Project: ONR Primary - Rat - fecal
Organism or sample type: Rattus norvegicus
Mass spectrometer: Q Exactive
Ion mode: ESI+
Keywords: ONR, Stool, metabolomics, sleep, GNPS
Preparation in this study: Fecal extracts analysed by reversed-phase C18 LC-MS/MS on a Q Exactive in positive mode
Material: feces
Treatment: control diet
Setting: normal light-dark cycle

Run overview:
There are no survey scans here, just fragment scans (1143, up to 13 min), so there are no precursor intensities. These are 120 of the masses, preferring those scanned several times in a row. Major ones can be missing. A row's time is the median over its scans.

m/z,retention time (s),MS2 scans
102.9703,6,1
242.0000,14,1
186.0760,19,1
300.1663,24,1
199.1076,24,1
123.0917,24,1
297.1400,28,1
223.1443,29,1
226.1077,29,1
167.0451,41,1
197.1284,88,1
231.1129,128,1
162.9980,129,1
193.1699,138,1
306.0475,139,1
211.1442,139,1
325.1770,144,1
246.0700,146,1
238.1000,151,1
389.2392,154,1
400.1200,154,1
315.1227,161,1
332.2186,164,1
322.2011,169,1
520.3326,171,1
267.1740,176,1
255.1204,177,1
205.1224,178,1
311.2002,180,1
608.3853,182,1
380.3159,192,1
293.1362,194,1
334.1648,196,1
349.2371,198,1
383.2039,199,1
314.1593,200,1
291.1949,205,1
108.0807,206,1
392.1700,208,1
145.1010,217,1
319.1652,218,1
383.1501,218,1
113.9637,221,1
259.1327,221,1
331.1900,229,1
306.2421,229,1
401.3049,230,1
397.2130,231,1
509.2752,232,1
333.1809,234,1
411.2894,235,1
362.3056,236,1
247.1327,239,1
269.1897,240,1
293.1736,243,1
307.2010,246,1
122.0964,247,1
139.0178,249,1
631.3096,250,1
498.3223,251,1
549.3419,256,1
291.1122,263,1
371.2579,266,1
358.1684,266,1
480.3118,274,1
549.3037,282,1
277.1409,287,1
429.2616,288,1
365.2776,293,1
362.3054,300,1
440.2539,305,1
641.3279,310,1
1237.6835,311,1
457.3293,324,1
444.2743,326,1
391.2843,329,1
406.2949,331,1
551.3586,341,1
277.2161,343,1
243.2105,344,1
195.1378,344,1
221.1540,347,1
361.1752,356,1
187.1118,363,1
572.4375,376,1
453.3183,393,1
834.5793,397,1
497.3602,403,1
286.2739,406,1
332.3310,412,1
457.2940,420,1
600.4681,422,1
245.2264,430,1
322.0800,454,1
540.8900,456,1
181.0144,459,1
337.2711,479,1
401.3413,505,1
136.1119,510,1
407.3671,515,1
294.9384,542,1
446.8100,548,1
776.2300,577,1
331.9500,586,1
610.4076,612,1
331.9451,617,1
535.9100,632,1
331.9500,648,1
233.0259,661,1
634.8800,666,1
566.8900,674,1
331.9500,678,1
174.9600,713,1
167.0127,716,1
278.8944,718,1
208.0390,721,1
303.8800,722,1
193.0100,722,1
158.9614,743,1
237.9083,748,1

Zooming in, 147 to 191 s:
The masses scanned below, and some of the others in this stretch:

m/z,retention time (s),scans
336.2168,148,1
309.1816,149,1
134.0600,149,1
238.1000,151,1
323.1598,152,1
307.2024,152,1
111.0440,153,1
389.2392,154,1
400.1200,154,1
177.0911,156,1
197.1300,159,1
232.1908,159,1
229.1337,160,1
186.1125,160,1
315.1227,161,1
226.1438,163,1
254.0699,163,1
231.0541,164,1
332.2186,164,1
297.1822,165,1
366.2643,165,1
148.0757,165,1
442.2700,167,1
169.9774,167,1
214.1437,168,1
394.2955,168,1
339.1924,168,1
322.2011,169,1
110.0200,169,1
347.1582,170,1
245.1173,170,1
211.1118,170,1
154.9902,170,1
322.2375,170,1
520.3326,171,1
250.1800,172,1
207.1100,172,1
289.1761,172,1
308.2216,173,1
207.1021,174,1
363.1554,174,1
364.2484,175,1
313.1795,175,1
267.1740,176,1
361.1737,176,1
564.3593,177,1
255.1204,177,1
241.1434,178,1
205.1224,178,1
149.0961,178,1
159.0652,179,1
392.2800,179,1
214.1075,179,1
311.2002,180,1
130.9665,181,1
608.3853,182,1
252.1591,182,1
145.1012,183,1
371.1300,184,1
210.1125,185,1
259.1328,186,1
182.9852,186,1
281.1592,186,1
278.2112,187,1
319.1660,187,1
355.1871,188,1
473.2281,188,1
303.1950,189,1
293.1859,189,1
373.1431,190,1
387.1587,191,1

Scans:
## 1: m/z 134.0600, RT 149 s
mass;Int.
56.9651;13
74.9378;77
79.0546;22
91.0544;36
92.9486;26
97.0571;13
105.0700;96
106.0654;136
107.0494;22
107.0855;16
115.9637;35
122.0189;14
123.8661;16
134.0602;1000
Ion formula probably C8H8NO+.

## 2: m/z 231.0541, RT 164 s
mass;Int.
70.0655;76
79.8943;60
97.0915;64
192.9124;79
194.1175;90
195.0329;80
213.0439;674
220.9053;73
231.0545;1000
Reads as metal adduct ion. This scan alone may not settle the call. Estimated probability 0.93.

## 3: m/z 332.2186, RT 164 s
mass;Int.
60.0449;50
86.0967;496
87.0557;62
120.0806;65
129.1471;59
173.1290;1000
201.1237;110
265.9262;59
C15H30N3O5+; most likely C15H29N3O5 as [M+H]+. No structure assigned. Estimated probability 0.98. Likely class: Carboxylic acids and derivatives.
Annotated peaks:
  60.0449: C2H6NO+
  86.0967: C5H12N+
  87.0557: C3H7N2O+
  120.0806: C8H10N+
  173.1290: C8H17N2O2+
  201.1237: C9H17N2O3+
Structure candidates for C15H29N3O5 [M+H]+, most likely first:
  Ser-Ile-Ile, CCC(C)C(NC(=O)C(NC(=O)C(N)CO)C(C)CC)C(=O)O (16%)
  Ser-Ile-Leu, CCC(C)C(NC(=O)C(N)CO)C(=O)NC(CC(C)C)C(=O)O (10%)
  Ser-Leu-Leu, CC(C)CC(NC(=O)C(CC(C)C)NC(=O)C(N)CO)C(=O)O (4%)
  Ser-Leu-Ile, CCC(C)C(NC(=O)C(CC(C)C)NC(=O)C(N)CO)C(=O)O (4%)
  none of these (66%)

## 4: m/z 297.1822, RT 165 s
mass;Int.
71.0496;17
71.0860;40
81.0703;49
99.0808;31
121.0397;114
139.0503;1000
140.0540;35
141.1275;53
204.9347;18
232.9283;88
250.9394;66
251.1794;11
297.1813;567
Low-mass fragments fit 141.1275 C9H17O+, 139.0503 C6H7N2O2+.

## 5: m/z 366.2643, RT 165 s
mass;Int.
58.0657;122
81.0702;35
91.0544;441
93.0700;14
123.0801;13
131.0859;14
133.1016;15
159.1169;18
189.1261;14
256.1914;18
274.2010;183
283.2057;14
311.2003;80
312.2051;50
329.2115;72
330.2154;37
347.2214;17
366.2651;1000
Ion formula probably C21H36NO4+. Estimated probability 0.89.
Annotated peaks:
  58.0657: C3H8N+
  81.0702: C6H9+
  91.0544: C7H7+
  159.1169: C12H15+
  256.1914: C14H26NO3+
  274.2010: C14H28NO4+
  366.2651: C21H36NO4+ (precursor)

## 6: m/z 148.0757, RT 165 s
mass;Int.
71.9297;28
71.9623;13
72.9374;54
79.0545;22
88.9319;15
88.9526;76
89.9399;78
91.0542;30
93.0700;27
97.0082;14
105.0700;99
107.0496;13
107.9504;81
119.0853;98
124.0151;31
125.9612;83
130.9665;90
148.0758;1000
Ion formula probably C9H10NO+.

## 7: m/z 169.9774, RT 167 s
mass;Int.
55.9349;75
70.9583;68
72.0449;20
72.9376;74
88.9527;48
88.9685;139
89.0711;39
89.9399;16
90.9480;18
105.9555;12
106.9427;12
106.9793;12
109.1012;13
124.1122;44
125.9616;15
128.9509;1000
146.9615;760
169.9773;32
Reads as inorganic or metal-containing ion. Estimated probability 0.80.

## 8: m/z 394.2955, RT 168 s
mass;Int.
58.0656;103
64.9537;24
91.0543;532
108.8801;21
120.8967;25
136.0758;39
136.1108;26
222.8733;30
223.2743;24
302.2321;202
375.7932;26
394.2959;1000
Ion formula probably C23H40NO4+. Estimated probability 0.74.
Annotated peaks:
  58.0656: C3H8N+
  91.0543: C7H7+
  136.0758: C8H10NO+
  302.2321: C16H32NO4+
  394.2959: C23H40NO4+ (precursor)

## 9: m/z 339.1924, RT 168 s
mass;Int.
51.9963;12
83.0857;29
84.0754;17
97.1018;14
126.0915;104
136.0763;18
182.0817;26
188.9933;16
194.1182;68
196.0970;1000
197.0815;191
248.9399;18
Low-mass fragments fit 126.0915 C7H12NO+. Tentative formulas, best first: C17H27N2O5+ 0.17.

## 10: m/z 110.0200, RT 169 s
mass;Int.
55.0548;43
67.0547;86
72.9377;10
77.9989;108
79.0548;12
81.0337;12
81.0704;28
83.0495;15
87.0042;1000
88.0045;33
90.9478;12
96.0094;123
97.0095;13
Reads as inorganic or metal-containing ion. This scan alone may not settle the call. Estimated probability 0.90.

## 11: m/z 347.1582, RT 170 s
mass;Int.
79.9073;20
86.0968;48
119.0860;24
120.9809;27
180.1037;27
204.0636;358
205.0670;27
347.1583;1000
Low-mass fragments fit 119.0860 C9H11+, 86.0968 C5H12N+.

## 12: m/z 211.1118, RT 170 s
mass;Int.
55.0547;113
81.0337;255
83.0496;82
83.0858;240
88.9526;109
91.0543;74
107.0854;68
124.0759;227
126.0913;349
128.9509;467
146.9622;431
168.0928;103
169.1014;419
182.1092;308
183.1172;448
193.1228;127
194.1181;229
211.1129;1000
Ion formula C15H15O+; adduct and structure open.

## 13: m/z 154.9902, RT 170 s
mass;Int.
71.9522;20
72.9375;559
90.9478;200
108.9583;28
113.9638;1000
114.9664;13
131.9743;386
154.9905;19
Reads as inorganic or metal-containing ion. Estimated probability 0.80.

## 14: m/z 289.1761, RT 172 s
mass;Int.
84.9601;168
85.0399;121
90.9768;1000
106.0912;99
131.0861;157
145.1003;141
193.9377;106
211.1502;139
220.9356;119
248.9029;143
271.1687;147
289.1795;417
Low-mass fragments fit 85.0399 C3H5N2O+.

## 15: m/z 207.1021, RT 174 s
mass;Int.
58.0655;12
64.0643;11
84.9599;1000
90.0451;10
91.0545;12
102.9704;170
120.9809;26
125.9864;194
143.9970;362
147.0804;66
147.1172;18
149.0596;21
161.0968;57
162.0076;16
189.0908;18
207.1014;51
Likely calcium adduct ion: CaC6H19N2O3+. Estimated probability 0.75.

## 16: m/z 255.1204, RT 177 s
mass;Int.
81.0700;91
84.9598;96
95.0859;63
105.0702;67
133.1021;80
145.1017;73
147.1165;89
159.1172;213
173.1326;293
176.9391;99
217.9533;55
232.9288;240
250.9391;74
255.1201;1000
Reads as inorganic or metal-containing ion. This scan alone may not settle the call. Estimated probability 0.78.

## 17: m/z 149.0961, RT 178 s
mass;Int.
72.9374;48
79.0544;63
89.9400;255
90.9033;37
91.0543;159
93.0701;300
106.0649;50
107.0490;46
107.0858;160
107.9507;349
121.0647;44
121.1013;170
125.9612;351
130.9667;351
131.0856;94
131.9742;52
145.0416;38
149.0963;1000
Ion formula C10H13O+; adduct and structure open.

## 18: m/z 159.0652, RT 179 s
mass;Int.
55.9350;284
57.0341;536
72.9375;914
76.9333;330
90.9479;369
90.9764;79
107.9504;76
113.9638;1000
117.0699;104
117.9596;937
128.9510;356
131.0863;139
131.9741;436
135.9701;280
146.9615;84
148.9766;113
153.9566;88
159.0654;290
Ion formula probably C7H11O4+. This scan alone may not settle the call. Some main peaks are unassigned, so the spectrum may be mixed.

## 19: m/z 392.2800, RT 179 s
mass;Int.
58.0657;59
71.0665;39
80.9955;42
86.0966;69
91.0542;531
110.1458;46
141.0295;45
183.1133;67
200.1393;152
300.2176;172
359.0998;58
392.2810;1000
Ion formula probably C23H38NO4+. This scan alone may not settle the call. Estimated probability 0.74.
Annotated peaks:
  58.0657: C3H8N+
  86.0966: C5H12N+
  91.0542: C7H7+
  300.2176: C16H30NO4+
  392.2810: C23H38NO4+ (precursor)

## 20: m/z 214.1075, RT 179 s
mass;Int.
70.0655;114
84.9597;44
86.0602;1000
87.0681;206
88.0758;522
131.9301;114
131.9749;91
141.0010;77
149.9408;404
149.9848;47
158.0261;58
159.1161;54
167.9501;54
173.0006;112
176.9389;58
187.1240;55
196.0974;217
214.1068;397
C10H16NO4+; most likely C10H15NO4 as [M+H]+. No structure assigned. This scan alone may not settle the call. Estimated probability 0.75.
Annotated peaks:
  70.0655: C4H8N+
  86.0602: C4H8NO+
  88.0758: C4H10NO+
  196.0974: C10H14NO3+
  214.1068: C10H16NO4+ (precursor)

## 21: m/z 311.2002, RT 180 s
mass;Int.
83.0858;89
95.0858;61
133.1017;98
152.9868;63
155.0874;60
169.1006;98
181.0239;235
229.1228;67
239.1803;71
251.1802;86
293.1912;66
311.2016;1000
Ion formula C21H27O2+; adduct and structure open. Estimated probability 0.98.
Annotated peaks:
  83.0858: C6H11+
  95.0858: C7H11+
  133.1017: C10H13+
  169.1006: C13H13+
  229.1228: C15H17O2+
  239.1803: C18H23+
  251.1802: C19H23+
  293.1912: C21H25O+
  311.2016: C21H27O2+ (precursor)

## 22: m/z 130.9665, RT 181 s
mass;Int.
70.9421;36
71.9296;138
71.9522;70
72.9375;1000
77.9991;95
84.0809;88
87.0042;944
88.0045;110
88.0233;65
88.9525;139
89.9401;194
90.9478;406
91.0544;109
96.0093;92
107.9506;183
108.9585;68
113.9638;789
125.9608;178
Reads as inorganic or metal-containing ion. Estimated probability 0.80.

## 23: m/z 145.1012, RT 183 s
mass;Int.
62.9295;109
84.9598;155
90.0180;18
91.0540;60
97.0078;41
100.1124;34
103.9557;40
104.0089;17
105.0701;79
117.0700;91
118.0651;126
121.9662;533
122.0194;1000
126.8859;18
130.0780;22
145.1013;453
Ion formula probably C11H13+. May be an in-source fragment. Some main peaks are unassigned, so the spectrum may be mixed.

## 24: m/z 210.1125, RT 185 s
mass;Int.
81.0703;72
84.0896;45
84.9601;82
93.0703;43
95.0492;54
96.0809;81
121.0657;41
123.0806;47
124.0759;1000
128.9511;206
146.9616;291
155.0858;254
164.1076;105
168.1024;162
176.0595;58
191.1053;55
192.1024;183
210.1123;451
C11H16NO3+; most likely C11H15NO3 as [M+H]+. No structure assigned. Estimated probability 0.88.
Annotated peaks:
  81.0703: C6H9+
  93.0703: C7H9+
  95.0492: C6H7O+
  96.0809: C6H10N+
  121.0657: C8H9O+
  123.0806: C8H11O+
  124.0759: C7H10NO+
  164.1076: C10H14NO+
  168.1024: C9H14NO2+
  192.1024: C11H14NO2+
  210.1123: C11H16NO3+ (precursor)

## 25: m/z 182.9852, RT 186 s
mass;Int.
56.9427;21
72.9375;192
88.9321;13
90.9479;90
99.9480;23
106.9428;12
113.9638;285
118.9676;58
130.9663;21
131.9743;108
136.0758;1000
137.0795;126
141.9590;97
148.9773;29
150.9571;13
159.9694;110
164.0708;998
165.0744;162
Likely iron adduct ion: FeC5H7N2O2+. This scan alone may not settle the call. Estimated probability 0.92.

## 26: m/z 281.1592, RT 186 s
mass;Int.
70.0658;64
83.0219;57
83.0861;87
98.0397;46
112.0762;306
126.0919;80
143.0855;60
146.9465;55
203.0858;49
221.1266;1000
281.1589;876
Low-mass fragments fit 126.0919 C7H12NO+, 112.0762 C6H10NO+, 83.0861 C6H11+, 70.0658 C4H8N+.

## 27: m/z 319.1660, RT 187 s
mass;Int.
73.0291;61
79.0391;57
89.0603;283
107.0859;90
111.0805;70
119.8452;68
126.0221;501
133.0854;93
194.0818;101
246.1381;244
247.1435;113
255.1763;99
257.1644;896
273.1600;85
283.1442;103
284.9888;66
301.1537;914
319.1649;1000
Ion formula probably C17H23N2O4+. Estimated probability 0.59.
Annotated peaks:
  73.0291: C3H5O2+
  79.0391: C2H7O3+
  107.0859: C8H11+
  111.0805: C7H11O+
  194.0818: C10H12NO3+
  257.1644: C16H21N2O+
  273.1600: C16H21N2O2+
  283.1442: C17H19N2O2+
  319.1649: C17H23N2O4+ (precursor)

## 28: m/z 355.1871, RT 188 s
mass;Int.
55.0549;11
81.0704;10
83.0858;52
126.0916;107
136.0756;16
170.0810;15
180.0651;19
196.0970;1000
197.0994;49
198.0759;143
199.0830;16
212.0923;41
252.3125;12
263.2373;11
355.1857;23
Low-mass fragments fit 126.0916 C7H12NO+, 83.0858 C6H11+. Tentative formulas, best first: C17H27N2O6+ 0.20.

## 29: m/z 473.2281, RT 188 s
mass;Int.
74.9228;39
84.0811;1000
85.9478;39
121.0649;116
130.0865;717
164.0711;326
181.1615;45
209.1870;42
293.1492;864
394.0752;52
Tentative formulas, best first: C25H33N2O7+ 0.60. Under C25H33N2O7+: fragment formulas: 293.1492 C15H21N2O4+, 164.0711 C9H10NO2+, 130.0865 C6H12NO2+, 121.0649 C8H9O+, 84.0811 C5H10N+.

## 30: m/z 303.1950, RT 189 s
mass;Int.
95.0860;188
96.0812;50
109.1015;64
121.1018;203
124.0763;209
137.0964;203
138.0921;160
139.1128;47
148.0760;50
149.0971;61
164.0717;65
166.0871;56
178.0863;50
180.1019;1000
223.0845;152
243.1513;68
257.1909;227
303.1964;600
Ion formula C19H27O3+; adduct and structure open. This scan alone may not settle the call.

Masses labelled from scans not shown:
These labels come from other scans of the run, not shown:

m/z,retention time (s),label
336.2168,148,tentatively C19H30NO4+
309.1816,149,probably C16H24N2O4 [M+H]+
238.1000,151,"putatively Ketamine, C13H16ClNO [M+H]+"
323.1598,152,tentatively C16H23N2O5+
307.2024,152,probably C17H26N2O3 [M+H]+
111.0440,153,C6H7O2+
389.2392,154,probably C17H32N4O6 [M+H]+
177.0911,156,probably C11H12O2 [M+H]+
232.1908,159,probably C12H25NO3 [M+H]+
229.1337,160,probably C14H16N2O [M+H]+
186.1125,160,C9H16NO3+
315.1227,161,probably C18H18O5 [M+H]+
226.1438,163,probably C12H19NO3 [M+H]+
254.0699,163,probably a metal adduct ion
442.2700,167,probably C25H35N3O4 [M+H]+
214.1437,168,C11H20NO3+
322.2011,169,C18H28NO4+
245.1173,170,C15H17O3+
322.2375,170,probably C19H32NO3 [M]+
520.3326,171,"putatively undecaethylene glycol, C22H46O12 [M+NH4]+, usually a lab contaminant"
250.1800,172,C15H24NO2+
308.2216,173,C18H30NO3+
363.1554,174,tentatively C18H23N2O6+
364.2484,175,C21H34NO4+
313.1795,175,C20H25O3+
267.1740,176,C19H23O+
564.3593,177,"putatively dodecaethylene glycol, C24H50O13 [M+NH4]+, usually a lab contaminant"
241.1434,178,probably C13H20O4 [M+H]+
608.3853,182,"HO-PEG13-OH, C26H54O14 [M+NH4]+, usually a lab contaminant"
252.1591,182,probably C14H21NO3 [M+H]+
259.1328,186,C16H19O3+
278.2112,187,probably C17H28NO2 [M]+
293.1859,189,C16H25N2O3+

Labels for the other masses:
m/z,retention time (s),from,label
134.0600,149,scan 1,tentatively C8H8NO+
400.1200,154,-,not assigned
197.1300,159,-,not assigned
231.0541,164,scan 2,probably a metal adduct ion
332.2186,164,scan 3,probably C15H29N3O5 [M+H]+
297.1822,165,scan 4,not assigned
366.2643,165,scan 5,tentatively C21H36NO4+
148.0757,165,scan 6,tentatively C9H10NO+
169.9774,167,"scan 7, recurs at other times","probably an inorganic or metal-containing ion (perhaps background, or a peak's tail)"
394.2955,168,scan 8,tentatively C23H40NO4+
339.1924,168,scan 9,not assigned
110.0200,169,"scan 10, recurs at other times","probably an inorganic or metal-containing ion (perhaps background, or a peak's tail)"
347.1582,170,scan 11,not assigned
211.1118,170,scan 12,probably C15H15O+
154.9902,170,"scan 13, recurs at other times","probably an inorganic or metal-containing ion (perhaps background, or a peak's tail)"
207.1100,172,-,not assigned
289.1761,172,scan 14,not assigned
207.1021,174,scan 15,probably a calcium adduct ion
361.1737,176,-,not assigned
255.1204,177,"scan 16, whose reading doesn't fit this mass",not assigned
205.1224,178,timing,probably [M+H-2H2O]+ of the molecule that gives 241.1434 (C13H20O4)
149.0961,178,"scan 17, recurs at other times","probably C10H13O+ (perhaps background, or a peak's tail)"
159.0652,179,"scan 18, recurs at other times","tentatively C7H11O4+ (the spectrum may be mixed) (perhaps background, or a peak's tail)"
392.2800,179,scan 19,tentatively C23H38NO4+
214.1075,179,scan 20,probably C10H15NO4 [M+H]+
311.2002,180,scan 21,C21H27O2+
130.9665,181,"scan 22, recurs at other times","probably an inorganic or metal-containing ion (perhaps background, or a peak's tail)"
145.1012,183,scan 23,tentatively C11H13+ (the spectrum may be mixed)
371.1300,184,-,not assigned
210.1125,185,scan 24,probably C11H15NO3 [M+H]+
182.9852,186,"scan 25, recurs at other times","probably an iron adduct ion (perhaps background, or a peak's tail)"
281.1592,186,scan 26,not assigned
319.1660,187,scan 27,tentatively C17H23N2O4+
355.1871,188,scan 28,not assigned
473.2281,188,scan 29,not assigned
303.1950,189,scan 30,probably C19H27O3+
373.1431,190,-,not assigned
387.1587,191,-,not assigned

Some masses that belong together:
- At 178 s, 2 masses probably come from one molecule, C13H20O4: 241.1434 [M+H]+ and 205.1224 [M+H-2H2O]+.